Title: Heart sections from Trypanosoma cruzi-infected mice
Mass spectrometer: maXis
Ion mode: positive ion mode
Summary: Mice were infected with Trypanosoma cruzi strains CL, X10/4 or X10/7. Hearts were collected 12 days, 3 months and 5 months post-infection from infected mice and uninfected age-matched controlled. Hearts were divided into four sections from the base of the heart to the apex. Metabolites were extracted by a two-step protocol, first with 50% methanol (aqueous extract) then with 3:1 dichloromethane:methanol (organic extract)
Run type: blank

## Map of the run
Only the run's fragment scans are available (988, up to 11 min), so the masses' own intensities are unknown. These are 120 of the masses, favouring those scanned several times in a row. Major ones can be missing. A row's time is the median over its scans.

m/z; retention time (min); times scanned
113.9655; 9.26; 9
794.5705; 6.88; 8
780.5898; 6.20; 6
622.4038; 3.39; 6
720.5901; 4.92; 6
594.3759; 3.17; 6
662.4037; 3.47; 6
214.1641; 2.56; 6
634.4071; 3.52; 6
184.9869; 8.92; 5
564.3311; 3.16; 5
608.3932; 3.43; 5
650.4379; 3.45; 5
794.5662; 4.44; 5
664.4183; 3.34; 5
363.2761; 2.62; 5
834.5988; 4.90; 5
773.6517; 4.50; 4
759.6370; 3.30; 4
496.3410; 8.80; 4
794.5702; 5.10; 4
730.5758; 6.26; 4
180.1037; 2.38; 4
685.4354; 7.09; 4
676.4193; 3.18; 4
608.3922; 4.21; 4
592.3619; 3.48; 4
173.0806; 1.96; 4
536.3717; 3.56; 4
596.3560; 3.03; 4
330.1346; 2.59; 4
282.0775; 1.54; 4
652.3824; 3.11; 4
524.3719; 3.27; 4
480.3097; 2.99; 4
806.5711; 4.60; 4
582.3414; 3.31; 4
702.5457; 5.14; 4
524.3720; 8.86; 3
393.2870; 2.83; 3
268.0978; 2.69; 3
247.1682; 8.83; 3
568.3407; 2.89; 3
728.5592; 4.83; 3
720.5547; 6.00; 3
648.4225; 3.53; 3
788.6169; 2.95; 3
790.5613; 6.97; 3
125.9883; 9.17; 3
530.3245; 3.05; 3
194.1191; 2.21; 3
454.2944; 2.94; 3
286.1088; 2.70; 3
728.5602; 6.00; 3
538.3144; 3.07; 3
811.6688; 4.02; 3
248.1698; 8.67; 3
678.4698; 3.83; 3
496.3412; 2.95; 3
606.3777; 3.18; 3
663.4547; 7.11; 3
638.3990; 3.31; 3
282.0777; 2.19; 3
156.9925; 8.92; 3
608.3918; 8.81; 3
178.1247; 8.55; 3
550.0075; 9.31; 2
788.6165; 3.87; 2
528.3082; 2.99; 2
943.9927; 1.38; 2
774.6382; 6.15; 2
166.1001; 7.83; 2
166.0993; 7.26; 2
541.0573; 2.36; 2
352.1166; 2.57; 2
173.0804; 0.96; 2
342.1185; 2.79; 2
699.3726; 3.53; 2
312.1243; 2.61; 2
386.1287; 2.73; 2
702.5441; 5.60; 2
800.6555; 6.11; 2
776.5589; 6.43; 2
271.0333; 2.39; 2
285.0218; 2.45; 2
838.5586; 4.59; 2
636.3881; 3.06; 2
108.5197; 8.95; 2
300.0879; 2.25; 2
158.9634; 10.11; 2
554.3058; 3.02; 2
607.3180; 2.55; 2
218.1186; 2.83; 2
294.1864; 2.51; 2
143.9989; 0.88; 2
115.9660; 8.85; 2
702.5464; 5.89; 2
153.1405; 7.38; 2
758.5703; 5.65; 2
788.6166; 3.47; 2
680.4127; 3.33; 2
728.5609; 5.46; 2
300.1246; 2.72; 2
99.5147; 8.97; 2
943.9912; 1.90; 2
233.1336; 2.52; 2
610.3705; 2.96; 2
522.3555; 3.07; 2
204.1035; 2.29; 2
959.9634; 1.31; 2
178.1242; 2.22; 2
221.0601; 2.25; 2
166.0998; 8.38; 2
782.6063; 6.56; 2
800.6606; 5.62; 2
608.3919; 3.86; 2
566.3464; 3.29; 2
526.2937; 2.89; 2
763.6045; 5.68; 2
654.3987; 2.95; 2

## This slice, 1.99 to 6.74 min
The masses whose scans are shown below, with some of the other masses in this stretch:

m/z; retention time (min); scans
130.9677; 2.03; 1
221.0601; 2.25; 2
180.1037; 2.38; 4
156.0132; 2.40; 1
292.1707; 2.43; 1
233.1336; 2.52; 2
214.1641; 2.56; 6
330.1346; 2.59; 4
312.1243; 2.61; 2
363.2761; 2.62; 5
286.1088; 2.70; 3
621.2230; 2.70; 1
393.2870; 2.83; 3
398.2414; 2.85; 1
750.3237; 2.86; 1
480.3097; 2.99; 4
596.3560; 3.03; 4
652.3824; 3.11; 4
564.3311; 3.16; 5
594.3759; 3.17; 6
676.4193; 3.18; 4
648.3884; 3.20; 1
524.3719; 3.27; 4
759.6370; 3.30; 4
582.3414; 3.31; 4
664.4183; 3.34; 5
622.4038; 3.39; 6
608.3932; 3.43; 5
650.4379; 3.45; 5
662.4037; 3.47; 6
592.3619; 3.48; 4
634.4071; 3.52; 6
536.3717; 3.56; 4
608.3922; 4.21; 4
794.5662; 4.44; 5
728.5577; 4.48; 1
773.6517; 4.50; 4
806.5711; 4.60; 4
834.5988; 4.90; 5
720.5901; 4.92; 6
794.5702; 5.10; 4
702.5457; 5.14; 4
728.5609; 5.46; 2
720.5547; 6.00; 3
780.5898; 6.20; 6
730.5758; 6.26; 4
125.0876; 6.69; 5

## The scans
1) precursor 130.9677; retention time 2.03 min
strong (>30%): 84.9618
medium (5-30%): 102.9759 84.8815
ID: Likely inorganic or metal-containing ion. This scan alone may not settle the call.

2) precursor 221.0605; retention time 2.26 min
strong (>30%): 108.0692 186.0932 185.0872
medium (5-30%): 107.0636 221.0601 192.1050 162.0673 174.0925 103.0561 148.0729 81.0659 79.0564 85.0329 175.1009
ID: No confident match or formula.

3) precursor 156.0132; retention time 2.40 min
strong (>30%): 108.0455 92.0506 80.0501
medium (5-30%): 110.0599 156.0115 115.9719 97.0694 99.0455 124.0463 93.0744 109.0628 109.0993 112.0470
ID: [M+H-H2O]+ of C6H7NO3S, probably Sulfanilic acid, Nc1ccc(S(=O)(=O)O)cc1.
Ranked candidates for C6H7NO3S [M+H-H2O]+: Sulfanilic acid, Nc1ccc(S(=O)(=O)O)cc1: 0.75; Aniline-2-sulfonic acid, Nc1ccccc1S(=O)(=O)O: 0.04; other: 0.21
Assigned peaks: 80.0501 = C5H6N+ loss of CO2S; 92.0506 = C6H6N+ (*c1ccc(N)cc1); 108.0455 = C6H6NO+ loss of OS; 156.0115 = precursor

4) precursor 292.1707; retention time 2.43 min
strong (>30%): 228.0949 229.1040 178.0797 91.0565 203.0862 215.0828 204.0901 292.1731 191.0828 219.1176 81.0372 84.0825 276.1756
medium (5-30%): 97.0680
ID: Best ion formula, uncertain: C20H22NO+. Much of the strong signal is not assigned to this ion.

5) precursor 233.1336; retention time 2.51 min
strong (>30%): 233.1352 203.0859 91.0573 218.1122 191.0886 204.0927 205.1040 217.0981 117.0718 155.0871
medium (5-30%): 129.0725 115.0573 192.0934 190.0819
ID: The ion is C18H17+. This scan alone may not settle the call.

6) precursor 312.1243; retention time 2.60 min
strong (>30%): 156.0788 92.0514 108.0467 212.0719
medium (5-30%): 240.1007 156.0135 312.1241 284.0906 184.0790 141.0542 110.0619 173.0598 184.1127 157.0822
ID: Neutral losses: C2H4 to 284.0906. Low-mass fragments fit 110.0619 C6H8NO+.

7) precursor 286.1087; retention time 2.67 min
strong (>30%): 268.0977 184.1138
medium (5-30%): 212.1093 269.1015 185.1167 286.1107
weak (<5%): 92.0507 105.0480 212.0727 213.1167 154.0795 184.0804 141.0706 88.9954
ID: [M+H]+ of C16H15NO4, probably Coumarin 343, O=C(O)c1cc2cc3c4c(c2oc1=O)CCCN4CCC3.
Ranked candidates for C16H15NO4 [M+H]+: Coumarin 343, O=C(O)c1cc2cc3c4c(c2oc1=O)CCCN4CCC3: 0.80; other: 0.20
Assigned peaks: 184.1138 = C13H14N+ loss of C3H2O4; 212.1093 = C14H14NO+ loss of C2H2O3; 268.0977 = C16H14NO3+ loss of H2O

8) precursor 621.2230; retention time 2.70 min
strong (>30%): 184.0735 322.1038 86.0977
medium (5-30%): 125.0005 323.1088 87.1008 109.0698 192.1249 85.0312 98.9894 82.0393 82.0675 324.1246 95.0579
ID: Low-mass fragments fit 86.0977 C5H12N+.

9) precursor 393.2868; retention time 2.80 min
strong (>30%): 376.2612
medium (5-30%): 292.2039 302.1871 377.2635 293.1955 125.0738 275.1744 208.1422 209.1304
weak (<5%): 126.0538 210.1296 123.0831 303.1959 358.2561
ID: Tentatively CC(C)(C)C(=O)Nc1cc(NC(=O)C(C)(C)C)cc(NC(=O)C(C)(C)C)c1 (C21H33N3O3, [M+NH4]+). Likely class: Benzene and substituted derivatives.
Ranked candidates for C21H33N3O3 [M+NH4]+: CC(C)(C)C(=O)Nc1cc(NC(=O)C(C)(C)C)cc(NC(=O)C(C)(C)C)c1: 0.62; N-[3,5-bis(2-methylbutanoylamino)phenyl]-2-methylbutanamide, CCC(C)C(=O)Nc1cc(NC(=O)C(C)CC)cc(NC(=O)C(C)CC)c1: 0.05; other: 0.33
Assigned peaks: 126.0538 = C6H8NO2+; 208.1422 = C11H18N3O+ loss of C10H19NO2; 210.1296 = C15H16N+; 275.1744 = C16H23N2O2+ loss of C5H14N2O; 292.2039 = C16H26N3O2+ loss of C5H11NO; 293.1955 = C15H25N4O2+ loss of C6H12O; 376.2612 = C21H34N3O3+ loss of NH3

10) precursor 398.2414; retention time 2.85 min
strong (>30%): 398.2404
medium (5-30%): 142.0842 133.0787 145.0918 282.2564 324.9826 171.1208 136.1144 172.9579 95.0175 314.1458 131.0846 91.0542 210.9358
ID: Comes out with scan 9, and the two masses fit one molecule, C21H33N3O3, as [M+NH4]+ there and [M+Na]+ here. The ion is then C21H33N3NaO3+.

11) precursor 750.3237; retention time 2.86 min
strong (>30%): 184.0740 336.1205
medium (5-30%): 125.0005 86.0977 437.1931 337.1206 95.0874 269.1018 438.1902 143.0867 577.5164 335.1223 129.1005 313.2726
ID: Low-mass fragments fit 95.0874 C7H11+, 86.0977 C5H12N+.

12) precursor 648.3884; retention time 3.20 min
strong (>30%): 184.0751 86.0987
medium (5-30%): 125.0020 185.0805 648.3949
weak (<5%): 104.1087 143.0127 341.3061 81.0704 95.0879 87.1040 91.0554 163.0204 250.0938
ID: The ion is C32H59NO10P+.

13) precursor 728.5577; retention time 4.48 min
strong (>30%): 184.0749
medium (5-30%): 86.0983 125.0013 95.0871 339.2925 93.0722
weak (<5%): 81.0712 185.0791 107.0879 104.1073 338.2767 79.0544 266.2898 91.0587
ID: Best ion formula, uncertain: C41H79NO7P+.
Assigned peaks: 81.0712 = C6H9+; 95.0871 = C7H11+

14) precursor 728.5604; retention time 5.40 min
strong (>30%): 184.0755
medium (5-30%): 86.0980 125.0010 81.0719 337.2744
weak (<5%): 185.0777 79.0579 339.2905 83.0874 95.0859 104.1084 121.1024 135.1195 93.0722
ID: Best ion formula, uncertain: C41H79NO7P+.
Assigned peaks: 86.0980 = C5H12N+; 184.0755 = C12H10NO+; 337.2744 = C21H37O3+; 339.2905 = C21H39O3+

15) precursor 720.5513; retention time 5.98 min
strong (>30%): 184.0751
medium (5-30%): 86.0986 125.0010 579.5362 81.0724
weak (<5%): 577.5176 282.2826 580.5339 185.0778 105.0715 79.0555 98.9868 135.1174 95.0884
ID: The ion is C39H79NO8P+.
Assigned peaks: 577.5176 = C37H69O4+; 579.5362 = C37H71O4+ loss of C2H8NO4P

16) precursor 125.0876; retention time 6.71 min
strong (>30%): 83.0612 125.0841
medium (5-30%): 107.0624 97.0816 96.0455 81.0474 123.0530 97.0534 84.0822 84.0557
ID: No confident match or formula.

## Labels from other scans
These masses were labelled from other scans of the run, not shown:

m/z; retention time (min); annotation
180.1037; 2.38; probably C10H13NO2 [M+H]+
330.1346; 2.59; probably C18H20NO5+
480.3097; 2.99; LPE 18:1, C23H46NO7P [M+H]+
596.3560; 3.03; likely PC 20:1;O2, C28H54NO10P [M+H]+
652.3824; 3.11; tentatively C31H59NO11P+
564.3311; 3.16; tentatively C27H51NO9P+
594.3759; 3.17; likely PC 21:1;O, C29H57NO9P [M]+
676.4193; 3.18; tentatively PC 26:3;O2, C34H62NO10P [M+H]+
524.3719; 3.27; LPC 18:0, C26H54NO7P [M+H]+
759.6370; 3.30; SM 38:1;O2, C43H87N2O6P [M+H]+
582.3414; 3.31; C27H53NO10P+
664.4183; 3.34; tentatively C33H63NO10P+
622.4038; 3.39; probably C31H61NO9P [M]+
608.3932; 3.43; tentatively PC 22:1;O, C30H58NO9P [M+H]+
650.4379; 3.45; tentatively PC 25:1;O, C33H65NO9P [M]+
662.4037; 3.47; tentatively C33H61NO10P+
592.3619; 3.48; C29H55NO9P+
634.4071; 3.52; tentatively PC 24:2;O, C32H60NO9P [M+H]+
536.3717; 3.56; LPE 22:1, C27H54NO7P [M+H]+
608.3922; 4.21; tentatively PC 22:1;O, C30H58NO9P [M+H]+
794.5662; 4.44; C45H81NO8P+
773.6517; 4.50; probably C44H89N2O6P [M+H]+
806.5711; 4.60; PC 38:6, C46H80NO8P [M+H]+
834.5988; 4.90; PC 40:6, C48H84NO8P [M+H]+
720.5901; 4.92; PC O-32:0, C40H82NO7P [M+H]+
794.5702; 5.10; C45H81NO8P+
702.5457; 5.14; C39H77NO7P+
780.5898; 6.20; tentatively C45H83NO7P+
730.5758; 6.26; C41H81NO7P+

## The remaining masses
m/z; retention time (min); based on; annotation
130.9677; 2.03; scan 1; probably an inorganic or metal-containing ion
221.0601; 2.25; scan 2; unknown
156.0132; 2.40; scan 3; likely Sulfanilic acid, C6H7NO3S [M+H-H2O]+, usually a lab contaminant
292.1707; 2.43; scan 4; tentatively C20H22NO+ (the spectrum may be mixed)
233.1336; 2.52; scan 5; probably C18H17+
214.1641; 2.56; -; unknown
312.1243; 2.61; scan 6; unknown
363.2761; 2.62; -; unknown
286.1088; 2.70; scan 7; likely Coumarin 343, C16H15NO4 [M+H]+, usually a lab contaminant
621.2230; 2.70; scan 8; unknown
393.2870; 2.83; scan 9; tentatively CC(C)(C)C(=O)Nc1cc(NC(=O)C(C)(C)C)cc(NC(=O)C(C)(C)C)c1, C21H33N3O3 [M+NH4]+, usually a lab contaminant
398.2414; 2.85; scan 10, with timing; probably [M+Na]+ of the molecule that gives 393.2870 (C21H33N3O3), usually a lab contaminant
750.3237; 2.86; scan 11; unknown
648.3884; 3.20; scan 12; C32H59NO10P+
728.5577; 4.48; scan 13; tentatively C41H79NO7P+
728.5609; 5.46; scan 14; tentatively C41H79NO7P+
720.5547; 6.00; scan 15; C39H79NO8P+
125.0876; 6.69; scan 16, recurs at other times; unknown (perhaps background, or a peak's tail)

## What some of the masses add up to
- At 2.83 min, 2 masses probably come from one molecule, tentatively CC(C)(C)C(=O)Nc1cc(NC(=O)C(C)(C)C)cc(NC(=O)C(C)(C)C)c1 (C21H33N3O3), usually a lab contaminant: 393.2870 [M+NH4]+ and 398.2414 [M+Na]+.